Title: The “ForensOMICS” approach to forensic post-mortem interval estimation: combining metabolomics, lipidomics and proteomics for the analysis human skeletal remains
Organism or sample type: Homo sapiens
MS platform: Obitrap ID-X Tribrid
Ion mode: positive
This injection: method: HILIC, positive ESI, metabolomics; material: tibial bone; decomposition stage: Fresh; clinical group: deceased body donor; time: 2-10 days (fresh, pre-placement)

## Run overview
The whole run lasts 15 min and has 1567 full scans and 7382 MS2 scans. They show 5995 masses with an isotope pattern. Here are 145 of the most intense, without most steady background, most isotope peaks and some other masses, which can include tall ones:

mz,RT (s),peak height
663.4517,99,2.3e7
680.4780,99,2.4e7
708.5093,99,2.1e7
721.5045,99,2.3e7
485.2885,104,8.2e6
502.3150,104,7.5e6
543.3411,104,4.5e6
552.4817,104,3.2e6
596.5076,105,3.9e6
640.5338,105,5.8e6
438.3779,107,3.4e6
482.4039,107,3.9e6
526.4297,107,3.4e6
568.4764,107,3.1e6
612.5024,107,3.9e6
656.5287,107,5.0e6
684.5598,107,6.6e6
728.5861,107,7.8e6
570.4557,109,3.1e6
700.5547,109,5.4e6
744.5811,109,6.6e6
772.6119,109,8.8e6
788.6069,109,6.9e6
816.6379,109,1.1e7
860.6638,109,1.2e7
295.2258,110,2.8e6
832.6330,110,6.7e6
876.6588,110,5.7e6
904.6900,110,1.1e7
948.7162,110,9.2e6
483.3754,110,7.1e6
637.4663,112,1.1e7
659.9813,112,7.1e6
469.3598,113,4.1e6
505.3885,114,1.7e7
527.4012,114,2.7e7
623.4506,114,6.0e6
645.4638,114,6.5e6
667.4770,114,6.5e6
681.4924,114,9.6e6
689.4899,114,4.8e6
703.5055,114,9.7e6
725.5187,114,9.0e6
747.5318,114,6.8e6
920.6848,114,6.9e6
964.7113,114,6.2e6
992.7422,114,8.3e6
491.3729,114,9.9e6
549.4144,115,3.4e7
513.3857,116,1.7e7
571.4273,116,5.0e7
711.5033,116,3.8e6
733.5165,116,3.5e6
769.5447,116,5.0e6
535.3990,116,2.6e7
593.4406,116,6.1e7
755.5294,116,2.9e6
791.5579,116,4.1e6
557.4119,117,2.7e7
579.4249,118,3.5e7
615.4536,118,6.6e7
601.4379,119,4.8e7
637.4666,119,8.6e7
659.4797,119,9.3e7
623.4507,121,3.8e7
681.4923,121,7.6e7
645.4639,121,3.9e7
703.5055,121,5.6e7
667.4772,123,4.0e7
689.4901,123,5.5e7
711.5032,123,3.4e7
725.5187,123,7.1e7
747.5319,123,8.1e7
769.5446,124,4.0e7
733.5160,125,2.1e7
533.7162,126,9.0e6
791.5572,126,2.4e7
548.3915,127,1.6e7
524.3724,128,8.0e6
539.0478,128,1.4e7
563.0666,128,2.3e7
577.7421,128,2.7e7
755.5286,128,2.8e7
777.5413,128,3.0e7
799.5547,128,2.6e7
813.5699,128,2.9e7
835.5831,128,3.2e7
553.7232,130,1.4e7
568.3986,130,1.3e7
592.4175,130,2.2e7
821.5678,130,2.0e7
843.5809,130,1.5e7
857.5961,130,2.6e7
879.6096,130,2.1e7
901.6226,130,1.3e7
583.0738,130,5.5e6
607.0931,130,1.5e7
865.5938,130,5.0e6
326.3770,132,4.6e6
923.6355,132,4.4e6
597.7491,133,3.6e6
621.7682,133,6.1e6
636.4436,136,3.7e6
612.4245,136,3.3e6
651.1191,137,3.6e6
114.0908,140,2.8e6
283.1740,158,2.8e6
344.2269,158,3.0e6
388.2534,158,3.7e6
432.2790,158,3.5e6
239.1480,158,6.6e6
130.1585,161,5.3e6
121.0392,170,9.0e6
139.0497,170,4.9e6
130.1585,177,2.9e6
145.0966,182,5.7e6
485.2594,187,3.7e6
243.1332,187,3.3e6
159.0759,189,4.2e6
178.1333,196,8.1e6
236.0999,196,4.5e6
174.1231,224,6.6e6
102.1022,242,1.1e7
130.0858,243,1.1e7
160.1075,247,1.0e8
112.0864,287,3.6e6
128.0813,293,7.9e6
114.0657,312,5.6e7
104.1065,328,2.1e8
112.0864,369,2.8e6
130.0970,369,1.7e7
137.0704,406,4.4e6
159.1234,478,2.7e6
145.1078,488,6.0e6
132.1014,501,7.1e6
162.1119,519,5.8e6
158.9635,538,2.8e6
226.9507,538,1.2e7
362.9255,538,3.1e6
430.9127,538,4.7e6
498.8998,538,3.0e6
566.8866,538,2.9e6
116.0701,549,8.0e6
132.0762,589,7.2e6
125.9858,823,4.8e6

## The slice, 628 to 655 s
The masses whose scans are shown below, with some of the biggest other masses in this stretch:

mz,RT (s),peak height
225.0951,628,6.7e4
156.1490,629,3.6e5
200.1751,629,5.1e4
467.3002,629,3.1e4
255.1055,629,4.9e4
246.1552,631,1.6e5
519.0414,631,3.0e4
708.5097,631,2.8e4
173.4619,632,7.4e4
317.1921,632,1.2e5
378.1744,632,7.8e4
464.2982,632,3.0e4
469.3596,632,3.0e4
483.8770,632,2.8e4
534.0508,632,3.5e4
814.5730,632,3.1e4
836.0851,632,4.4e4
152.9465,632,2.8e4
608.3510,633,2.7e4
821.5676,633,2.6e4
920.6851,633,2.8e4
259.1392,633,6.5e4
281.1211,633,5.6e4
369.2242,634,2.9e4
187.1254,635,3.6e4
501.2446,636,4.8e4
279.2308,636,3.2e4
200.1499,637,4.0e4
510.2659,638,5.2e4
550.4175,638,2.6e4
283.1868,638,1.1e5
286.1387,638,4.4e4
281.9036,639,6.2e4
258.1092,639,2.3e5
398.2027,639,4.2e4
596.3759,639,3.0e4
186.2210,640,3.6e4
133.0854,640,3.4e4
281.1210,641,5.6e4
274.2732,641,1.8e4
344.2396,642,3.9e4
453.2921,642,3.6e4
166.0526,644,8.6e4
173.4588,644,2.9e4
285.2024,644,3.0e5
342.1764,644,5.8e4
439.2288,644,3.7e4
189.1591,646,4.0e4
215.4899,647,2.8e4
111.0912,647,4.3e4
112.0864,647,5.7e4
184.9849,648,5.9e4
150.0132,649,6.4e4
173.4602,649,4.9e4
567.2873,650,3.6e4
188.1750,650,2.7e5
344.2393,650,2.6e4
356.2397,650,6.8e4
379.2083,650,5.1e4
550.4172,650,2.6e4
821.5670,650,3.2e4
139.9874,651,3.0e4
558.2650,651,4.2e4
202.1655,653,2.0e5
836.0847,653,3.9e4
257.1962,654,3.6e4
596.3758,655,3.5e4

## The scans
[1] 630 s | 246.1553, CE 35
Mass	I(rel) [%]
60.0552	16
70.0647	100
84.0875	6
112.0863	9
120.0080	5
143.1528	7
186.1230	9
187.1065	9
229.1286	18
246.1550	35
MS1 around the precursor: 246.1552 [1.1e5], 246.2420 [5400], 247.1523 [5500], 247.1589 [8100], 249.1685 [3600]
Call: Likely formula C9H19N5O3 ([M+H]+, ion C9H20N5O3+). Class: Carboxylic acids and derivatives.
Peaks: m/z 70.0647 C4H8N+; m/z 112.0863 C5H10N3+; m/z 143.1528 C8H19N2+; m/z 186.1230 C8H16N3O2+; m/z 187.1065 C8H15N2O3+; m/z 229.1286 C9H17N4O3+; m/z 246.1550 C9H20N5O3+ (precursor)
Structure candidates for C9H19N5O3 [M+H]+, most likely first: Arginylalanine, CC(NC(=O)C(N)CCCNC(=N)N)C(=O)O: 0.10; not listed: 0.90

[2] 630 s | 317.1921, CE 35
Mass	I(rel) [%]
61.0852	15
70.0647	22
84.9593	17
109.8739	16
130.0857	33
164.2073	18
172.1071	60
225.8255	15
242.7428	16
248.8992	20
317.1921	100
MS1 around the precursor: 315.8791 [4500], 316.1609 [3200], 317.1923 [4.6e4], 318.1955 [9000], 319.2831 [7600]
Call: Tentative composition C12H25N6O4+. A better scan would help confirm this.

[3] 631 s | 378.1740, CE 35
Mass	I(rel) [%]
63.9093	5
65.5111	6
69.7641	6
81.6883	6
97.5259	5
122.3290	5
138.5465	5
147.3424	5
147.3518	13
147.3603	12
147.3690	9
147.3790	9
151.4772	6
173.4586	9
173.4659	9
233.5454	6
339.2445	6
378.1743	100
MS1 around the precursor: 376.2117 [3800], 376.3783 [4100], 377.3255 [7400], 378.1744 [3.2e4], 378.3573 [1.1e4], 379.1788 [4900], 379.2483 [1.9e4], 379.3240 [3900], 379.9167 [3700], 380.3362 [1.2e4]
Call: The ion is C15H25N5NaO5+. This ion alone may not settle the call.

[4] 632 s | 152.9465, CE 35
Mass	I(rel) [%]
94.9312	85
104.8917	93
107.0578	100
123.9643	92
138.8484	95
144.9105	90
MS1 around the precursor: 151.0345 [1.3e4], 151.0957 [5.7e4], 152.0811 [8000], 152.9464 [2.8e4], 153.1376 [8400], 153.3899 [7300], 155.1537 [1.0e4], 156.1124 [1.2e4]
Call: Likely inorganic or metal-containing ion.

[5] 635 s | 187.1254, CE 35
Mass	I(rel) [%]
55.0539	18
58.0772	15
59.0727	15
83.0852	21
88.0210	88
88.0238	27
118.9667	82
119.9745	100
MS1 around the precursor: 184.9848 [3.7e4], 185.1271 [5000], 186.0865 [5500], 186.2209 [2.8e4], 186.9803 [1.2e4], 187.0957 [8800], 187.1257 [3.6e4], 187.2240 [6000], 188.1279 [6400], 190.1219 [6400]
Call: The ion is C9H19N2S+. Much of the strong signal is not assigned to this ion.

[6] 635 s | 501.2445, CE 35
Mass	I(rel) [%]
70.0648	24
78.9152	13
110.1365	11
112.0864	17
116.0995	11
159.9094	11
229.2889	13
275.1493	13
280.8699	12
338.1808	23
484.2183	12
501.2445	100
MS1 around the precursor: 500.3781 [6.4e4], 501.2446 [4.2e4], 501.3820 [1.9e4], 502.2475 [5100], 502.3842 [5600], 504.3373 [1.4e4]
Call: [M+H]+ of C24H32N6O6; a weak lead is Arg-Tyr-Tyr, NC(N)=NCCCC(N)C(=O)NC(Cc1ccc(O)cc1)C(=O)NC(Cc1ccc(O)cc1)C(=O)O or something close to it.

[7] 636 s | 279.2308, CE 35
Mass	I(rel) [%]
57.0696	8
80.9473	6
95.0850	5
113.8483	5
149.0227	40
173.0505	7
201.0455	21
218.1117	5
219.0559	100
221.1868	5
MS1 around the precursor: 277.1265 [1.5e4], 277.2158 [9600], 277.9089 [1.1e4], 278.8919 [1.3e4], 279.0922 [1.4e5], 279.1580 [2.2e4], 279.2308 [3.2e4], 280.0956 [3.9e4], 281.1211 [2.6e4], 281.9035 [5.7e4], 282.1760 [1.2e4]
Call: The ion is C18H31O2+. This ion alone may not settle the call. Much of the strong signal is not assigned to this ion. The spectrum may be mixed.

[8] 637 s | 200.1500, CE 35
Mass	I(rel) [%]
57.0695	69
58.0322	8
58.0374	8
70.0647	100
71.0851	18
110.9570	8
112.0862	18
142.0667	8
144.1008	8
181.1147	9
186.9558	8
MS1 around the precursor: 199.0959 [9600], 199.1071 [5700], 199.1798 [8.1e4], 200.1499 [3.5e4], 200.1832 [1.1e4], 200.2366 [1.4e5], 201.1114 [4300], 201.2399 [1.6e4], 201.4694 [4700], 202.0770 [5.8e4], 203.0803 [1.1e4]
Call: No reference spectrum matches. Formula: undetermined. The spectrum may be mixed.

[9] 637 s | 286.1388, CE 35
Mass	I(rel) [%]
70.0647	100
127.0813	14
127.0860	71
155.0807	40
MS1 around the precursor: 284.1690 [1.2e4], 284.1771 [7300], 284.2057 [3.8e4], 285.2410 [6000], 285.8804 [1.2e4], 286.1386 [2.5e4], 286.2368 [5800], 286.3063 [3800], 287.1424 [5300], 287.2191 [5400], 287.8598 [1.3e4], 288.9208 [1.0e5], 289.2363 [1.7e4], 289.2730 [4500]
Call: The ion is C12H20N3O5+. Class: Carboxylic acids and derivatives.
Peaks: m/z 70.0647 C4H8N+; m/z 127.0860 C6H11N2O+; m/z 155.0807 C7H11N2O2+
Structure candidates for C12H19N3O5 [M+H]+, most likely first: Glycyl-prolyl-hydroxyproline, NCC(=O)N1CCCC1C(=O)N1CC(O)CC1C(=O)O: 0.48; Gly-Pro-Hyp, NCC(=O)N1CCCC1C(=O)N1CCC(O)C1C(=O)O: 0.24; not listed: 0.28

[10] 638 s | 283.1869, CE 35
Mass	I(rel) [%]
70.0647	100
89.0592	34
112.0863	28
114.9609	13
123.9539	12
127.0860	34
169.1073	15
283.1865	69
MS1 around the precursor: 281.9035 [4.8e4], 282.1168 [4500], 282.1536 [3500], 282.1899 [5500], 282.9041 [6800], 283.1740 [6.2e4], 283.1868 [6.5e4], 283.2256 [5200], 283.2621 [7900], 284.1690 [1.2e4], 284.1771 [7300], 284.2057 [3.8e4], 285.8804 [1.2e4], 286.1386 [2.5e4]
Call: Likely formula C12H22N6O2 ([M+H]+, ion C12H23N6O2+). Class: Carboxylic acids and derivatives. A better scan would help confirm this. The spectrum may be mixed.
Peaks: m/z 70.0647 C4H8N+; m/z 112.0863 C5H10N3+; m/z 127.0860 C6H11N2O+; m/z 169.1073 C7H13N4O+; m/z 283.1865 C12H23N6O2+ (precursor)

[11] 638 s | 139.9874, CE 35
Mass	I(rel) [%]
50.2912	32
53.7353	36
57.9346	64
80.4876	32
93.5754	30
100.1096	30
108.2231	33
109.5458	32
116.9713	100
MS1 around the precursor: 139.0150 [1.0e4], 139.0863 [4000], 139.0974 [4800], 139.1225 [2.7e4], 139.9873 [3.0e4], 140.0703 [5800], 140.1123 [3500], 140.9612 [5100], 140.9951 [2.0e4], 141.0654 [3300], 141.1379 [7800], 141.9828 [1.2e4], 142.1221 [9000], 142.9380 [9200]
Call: Likely inorganic or metal-containing ion. A better scan would help confirm this.

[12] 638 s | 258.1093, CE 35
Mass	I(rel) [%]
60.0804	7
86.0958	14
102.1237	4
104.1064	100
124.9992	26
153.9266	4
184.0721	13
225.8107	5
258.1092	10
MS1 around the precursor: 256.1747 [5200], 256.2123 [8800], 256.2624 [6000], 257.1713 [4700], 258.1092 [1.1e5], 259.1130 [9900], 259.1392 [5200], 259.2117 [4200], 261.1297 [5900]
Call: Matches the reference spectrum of Glycero-3-phosphocholine. Formula C8H21NO6P, ion [M]+, structure C[N+](C)(C)CCOP(=O)(O)OCC(O)CO. Regioisomers cannot be ruled out by MS2. Belongs to Glycerophospholipids.
Peaks: m/z 60.0804 C3H10N+; m/z 86.0958 C5H12N+; m/z 104.1064 C5H14NO+; m/z 124.9992 C2H6O4P+; m/z 184.0721 C5H15NO4P+; m/z 258.1092 C8H21NO6P+ (precursor)

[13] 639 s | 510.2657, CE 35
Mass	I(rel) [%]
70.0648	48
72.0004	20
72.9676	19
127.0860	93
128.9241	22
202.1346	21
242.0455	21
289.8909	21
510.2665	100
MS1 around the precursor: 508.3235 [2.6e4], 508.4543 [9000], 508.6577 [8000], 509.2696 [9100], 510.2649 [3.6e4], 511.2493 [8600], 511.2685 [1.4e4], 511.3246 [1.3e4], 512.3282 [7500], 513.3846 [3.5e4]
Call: Formula C28H33F2N5O2 ([M+H]+), rings plus double bonds: 14. No structure assigned.
Peaks: m/z 70.0648 C4H8N+; m/z 127.0860 C6H11N2O+; m/z 202.1346 C9H17FN3O+; m/z 510.2665 C28H34F2N5O2+ (precursor)

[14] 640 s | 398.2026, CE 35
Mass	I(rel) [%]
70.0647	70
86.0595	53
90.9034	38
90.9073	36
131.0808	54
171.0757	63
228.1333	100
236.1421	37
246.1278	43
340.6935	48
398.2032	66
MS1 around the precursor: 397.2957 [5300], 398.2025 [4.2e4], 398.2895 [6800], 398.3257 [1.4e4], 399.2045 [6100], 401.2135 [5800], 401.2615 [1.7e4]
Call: Likely formula C17H27N5O6 ([M+H]+, ion C17H28N5O6+). Class: Carboxylic acids and derivatives.
Peaks: m/z 70.0647 C4H8N+; m/z 86.0595 C4H8NO+; m/z 131.0808 C5H11N2O2+; m/z 171.0757 C7H11N2O3+; m/z 228.1333 C10H18N3O3+; m/z 398.2032 C17H28N5O6+ (precursor)

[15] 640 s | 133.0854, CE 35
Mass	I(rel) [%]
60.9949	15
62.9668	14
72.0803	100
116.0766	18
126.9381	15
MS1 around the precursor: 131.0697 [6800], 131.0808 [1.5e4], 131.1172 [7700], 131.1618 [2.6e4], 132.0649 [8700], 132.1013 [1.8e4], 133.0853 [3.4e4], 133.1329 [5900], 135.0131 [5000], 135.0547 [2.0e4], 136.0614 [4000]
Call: Tentative composition C6H13O3+. Much of the strong signal is not assigned to this ion.

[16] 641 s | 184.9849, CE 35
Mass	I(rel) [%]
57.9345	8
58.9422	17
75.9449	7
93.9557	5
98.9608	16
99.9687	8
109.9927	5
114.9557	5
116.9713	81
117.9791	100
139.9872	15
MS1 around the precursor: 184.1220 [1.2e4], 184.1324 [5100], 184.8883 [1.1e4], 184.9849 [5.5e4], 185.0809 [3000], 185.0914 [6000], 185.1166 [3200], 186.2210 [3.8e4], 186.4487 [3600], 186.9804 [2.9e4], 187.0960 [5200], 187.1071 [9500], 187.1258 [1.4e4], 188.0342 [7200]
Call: Likely inorganic or metal-containing ion.

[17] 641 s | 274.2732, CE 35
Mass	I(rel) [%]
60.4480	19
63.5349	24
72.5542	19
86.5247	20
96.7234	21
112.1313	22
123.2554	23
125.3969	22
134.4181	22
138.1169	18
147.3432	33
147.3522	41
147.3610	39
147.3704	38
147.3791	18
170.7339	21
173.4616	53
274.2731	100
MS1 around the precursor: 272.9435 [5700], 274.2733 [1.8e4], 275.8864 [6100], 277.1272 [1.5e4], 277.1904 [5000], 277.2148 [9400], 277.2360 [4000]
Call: Tentative composition C16H36NO2+. A better scan would help confirm this. Much of the strong signal is not assigned to this ion.

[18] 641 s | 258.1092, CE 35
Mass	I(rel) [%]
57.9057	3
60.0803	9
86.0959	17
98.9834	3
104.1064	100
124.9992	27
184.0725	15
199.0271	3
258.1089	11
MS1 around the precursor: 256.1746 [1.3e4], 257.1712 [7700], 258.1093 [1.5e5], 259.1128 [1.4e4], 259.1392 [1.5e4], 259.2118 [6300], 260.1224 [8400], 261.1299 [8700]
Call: Glycero-3-phosphocholine, C8H20NO6P, [M+H]+, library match (level 2). SMILES O=P([O-])(OCC[N+](C)(C)C)OCC(O)CO. Class: Lipids and lipid-like molecules > Glycerophospholipids.
Peaks: m/z 60.0803 C3H10N+; m/z 86.0959 C5H12N+; m/z 98.9834 H4O4P+; m/z 104.1064 C5H14NO+; m/z 124.9992 C2H6O4P+; m/z 184.0725 C5H15NO4P+; m/z 258.1089 C8H21NO6P+ (precursor)

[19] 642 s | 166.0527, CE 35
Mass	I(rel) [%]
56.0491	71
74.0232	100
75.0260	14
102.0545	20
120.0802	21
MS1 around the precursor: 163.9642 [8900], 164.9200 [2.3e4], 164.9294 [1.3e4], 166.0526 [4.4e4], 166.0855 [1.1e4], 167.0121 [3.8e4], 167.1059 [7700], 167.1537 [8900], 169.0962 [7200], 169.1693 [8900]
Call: [M+H]+ of Methionine sulfoxide (C5H11NO3S); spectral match. CS(=O)CCC(N)C(=O)O. Compound class: Carboxylic acids and derivatives.
Peaks: m/z 56.0491 C3H6N+; m/z 74.0232 C2H4NO2+; m/z 102.0545 C4H8NO2+ from *CCC(N)C(=O)O

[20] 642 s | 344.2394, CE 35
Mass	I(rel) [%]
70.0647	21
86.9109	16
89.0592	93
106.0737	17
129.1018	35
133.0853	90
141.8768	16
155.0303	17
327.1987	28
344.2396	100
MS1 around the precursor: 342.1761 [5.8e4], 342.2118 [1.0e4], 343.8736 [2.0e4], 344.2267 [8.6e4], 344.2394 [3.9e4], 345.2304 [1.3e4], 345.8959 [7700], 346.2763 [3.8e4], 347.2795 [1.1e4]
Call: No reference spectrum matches. Formula: undetermined. The spectrum may be mixed.

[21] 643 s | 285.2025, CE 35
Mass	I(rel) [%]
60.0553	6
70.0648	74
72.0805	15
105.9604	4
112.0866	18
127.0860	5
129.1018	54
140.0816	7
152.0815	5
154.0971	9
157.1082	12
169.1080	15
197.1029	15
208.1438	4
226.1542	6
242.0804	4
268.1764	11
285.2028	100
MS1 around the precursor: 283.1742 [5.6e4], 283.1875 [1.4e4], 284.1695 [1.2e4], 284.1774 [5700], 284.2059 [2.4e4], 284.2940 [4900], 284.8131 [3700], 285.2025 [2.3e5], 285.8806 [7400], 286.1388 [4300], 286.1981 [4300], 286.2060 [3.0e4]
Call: Likely formula C12H24N6O2 ([M+H]+, ion C12H25N6O2+). Class: Carboxylic acids and derivatives.
Peaks: m/z 70.0648 C4H8N+; m/z 72.0805 C4H10N+; m/z 112.0866 C5H10N3+; m/z 127.0860 C6H11N2O+; m/z 129.1018 C6H13N2O+; m/z 140.0816 C6H10N3O+; m/z 152.0815 C7H10N3O+; m/z 154.0971 C7H12N3O+; m/z 157.1082 C6H13N4O+; m/z 169.1080 C7H13N4O+; m/z 197.1029 C8H13N4O2+; m/z 208.1438 C11H18N3O+; m/z 226.1542 C11H20N3O2+; m/z 285.2028 C12H25N6O2+ (precursor)
Structure candidates for C12H24N6O2 [M+H]+, most likely first: NC(N)=NCCCC(N)C(=O)NCC(=O)N1CCCC1 (in silico): 0.22; not listed: 0.78

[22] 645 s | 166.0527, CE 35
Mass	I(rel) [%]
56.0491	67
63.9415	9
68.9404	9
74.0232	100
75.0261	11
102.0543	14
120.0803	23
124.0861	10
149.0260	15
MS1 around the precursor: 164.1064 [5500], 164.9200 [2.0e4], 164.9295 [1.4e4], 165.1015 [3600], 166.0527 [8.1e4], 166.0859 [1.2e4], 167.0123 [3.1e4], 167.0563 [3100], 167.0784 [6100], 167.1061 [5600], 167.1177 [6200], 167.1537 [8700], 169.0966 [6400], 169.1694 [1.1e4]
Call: [M+H]+ of Methionine sulfoxide (C5H11NO3S); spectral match. CS(=O)CCC(N)C(=O)O A positional isomer or stereoisomer could give the same spectrum. Class: Carboxylic acids and derivatives.
Peaks: m/z 56.0491 C3H6N+; m/z 74.0232 C2H4NO2+; m/z 102.0543 C4H8NO2+ from *CCC(N)C(=O)O; m/z 149.0260 C5H9O3S+

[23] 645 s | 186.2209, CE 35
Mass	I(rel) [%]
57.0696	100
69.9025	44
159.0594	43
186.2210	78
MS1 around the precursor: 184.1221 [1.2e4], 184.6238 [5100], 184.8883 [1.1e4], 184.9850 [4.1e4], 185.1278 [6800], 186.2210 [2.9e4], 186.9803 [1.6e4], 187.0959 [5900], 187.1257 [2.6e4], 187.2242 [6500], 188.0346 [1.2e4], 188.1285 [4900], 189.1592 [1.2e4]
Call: The ion is C12H28N+. Class: Organonitrogen compounds.
Peaks: m/z 57.0696 C4H9+; m/z 186.2210 C12H28N+ (precursor)

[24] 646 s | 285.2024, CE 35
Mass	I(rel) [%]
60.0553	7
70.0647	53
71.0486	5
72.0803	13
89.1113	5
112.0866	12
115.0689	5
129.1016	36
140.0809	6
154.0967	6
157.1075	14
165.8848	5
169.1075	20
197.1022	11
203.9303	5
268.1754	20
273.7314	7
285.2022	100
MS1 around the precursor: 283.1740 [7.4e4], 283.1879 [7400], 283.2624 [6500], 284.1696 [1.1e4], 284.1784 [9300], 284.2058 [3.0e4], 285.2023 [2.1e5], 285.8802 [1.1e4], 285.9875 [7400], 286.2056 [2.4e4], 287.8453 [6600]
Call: Likely formula C12H24N6O2 ([M+H]+, ion C12H25N6O2+). Class: Carboxylic acids and derivatives.
Peaks: m/z 70.0647 C4H8N+; m/z 71.0486 C4H7O+; m/z 72.0803 C4H10N+; m/z 112.0866 C5H10N3+; m/z 129.1016 C6H13N2O+; m/z 140.0809 C6H10N3O+; m/z 154.0967 C7H12N3O+; m/z 157.1075 C6H13N4O+; m/z 169.1075 C7H13N4O+; m/z 197.1022 C8H13N4O2+; m/z 268.1754 C12H22N5O2+; m/z 285.2022 C12H25N6O2+ (precursor)
Structure candidates for C12H24N6O2 [M+H]+, most likely first: NC(N)=NCCCC(N)C(=O)NCC(=O)N1CCCC1 (in silico): 0.22; not listed: 0.78

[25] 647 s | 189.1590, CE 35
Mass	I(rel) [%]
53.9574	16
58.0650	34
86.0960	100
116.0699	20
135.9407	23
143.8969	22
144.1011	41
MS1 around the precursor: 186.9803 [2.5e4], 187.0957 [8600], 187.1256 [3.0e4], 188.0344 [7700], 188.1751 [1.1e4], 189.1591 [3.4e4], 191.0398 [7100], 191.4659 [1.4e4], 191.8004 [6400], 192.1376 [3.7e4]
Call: The ion is C9H21N2O2+.
Peaks: m/z 58.0650 C3H8N+; m/z 86.0960 C5H12N+; m/z 116.0699 C5H10NO2+; m/z 144.1011 C7H14NO2+

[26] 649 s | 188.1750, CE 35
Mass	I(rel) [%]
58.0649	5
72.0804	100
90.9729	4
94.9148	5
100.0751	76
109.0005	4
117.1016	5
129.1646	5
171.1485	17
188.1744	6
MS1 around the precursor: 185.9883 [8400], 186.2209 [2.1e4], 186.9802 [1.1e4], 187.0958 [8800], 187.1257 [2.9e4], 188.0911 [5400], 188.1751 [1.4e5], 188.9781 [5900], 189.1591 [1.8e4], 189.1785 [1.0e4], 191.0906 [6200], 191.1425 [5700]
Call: [M+H]+ of C9H21N3O. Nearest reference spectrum N1-Acetylspermidine, C(CNCCCCN)CNC(C)=O; the fit is partial, so an isomer is as likely. Class: Organic acids and derivatives / Carboximidic acids and derivatives.
Peaks: m/z 58.0649 C3H8N+; m/z 72.0804 C4H10N+; m/z 100.0751 C5H10NO+; m/z 117.1016 C5H13N2O+; m/z 171.1485 C9H19N2O+; m/z 188.1744 C9H22N3O+ (precursor)

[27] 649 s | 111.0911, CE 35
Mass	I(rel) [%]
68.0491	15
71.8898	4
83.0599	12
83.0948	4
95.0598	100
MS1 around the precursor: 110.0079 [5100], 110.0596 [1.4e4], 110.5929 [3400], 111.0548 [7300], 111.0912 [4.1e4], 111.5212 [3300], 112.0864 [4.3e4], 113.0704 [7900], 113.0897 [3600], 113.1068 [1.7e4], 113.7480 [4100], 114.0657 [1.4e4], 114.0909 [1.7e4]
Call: The ion is C6H11N2+.
Peaks: m/z 68.0491 C4H6N+; m/z 83.0599 C4H7N2+; m/z 95.0598 C5H7N2+

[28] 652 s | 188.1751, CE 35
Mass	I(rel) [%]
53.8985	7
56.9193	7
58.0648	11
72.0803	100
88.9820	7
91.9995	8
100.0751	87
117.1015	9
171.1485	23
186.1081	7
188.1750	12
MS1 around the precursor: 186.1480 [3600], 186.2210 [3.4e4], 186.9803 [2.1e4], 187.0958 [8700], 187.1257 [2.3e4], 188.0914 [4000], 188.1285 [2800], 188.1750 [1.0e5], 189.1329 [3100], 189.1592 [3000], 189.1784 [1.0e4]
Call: Formula C9H21N3O, ion [M+H]+. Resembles N1-Acetylspermidine (CC(=O)NCCCNCCCCN) but not peak for peak; possibly an isomer. Compound class: Carboximidic acids and derivatives.
Peaks: m/z 58.0648 C3H8N+; m/z 72.0803 C4H10N+; m/z 100.0751 C5H10NO+; m/z 117.1015 C5H13N2O+; m/z 171.1485 C9H19N2O+; m/z 188.1750 C9H22N3O+ (precursor)

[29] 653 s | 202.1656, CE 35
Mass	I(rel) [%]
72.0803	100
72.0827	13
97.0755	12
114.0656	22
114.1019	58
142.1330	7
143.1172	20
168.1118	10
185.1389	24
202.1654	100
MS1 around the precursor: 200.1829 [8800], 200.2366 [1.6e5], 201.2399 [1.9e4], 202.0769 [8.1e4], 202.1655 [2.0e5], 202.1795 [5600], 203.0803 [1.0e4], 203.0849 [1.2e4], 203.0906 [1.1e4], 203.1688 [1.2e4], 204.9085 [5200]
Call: Likely formula C8H19N5O ([M+H]+, ion C8H20N5O+). Class: Carboxylic acids and derivatives.
Peaks: m/z 72.0803 C4H10N+; m/z 97.0755 C5H9N2+; m/z 114.0656 C4H8N3O+; m/z 114.1019 C5H12N3+; m/z 142.1330 C7H16N3+; m/z 143.1172 C7H15N2O+; m/z 185.1389 C8H17N4O+; m/z 202.1654 C8H20N5O+ (precursor)
Structure candidates for C8H19N5O [M+H]+, most likely first: N=C(N)NCCCCNC(=O)CCN (in silico): 0.06; 2-amino-N-[4-(diaminomethylideneamino)butyl]propanamide, CC(N)C(=O)NCCCCN=C(N)N (in silico): 0.04; CNCC(=O)NCCCCNC(=N)N (in silico): 0.04; not listed: 0.86

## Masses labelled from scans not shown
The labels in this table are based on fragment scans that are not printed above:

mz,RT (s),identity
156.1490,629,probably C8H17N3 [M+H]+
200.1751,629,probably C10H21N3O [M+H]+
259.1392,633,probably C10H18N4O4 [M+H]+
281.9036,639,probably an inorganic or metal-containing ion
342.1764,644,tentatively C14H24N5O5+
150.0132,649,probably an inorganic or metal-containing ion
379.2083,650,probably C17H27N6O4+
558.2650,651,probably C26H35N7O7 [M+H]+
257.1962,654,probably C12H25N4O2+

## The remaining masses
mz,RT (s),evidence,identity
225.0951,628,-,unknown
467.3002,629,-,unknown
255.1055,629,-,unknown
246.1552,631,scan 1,probably C9H19N5O3 [M+H]+
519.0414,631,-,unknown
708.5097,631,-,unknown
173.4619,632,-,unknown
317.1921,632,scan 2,tentatively C12H25N6O4+
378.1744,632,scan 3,probably C15H25N5NaO5+
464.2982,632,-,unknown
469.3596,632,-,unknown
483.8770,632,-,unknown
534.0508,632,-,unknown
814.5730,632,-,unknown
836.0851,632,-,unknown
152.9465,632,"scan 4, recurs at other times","probably an inorganic or metal-containing ion (perhaps background, or a peak's tail)"
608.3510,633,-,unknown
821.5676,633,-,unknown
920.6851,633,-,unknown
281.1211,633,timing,probably [M+Na]+ of the molecule that gives 259.1392 (C10H18N4O4)
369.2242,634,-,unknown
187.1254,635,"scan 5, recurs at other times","probably C9H19N2S+ (the spectrum may be mixed) (perhaps background, or a peak's tail)"
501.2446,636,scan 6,"tentatively Arg-Tyr-Tyr or an isomer, C24H32N6O6 [M+H]+"
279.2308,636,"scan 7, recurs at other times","probably C18H31O2+ (the spectrum may be mixed) (perhaps background, or a peak's tail)"
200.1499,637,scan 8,unknown
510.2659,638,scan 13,probably C28H33F2N5O2 [M+H]+
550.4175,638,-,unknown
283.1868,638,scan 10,probably C12H22N6O2 [M+H]+ (the spectrum may be mixed)
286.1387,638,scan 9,C12H20N3O5+
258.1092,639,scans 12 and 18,"putatively Glycero-3-phosphocholine, C8H21NO6P [M]+"
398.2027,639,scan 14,probably C17H27N5O6 [M+H]+
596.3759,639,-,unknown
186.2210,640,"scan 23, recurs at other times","C12H28N+ (perhaps background, or a peak's tail)"
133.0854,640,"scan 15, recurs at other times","tentatively C6H13O3+ (the spectrum may be mixed) (perhaps background, or a peak's tail)"
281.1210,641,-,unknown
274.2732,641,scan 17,tentatively C16H36NO2+ (the spectrum may be mixed)
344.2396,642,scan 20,unknown
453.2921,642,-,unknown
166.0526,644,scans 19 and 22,"putatively Methionine sulfoxide, C5H11NO3S [M+H]+"
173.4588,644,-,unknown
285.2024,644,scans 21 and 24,probably C12H24N6O2 [M+H]+
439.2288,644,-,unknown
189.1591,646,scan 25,C9H21N2O2+
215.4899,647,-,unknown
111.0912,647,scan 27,C6H11N2+
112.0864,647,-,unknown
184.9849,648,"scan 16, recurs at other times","probably an inorganic or metal-containing ion (perhaps background, or a peak's tail)"
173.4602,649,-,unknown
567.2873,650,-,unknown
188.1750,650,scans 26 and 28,"tentatively N1-Acetylspermidine or an isomer, C9H21N3O [M+H]+"
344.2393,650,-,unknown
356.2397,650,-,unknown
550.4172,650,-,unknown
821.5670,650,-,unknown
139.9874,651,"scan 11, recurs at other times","probably an inorganic or metal-containing ion (perhaps background, or a peak's tail)"
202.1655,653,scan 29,probably C8H19N5O [M+H]+
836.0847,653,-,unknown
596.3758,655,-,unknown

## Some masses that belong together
- At 633 s, 2 masses probably come from one molecule, C10H18N4O4: 259.1392 [M+H]+ and 281.1211 [M+Na]+.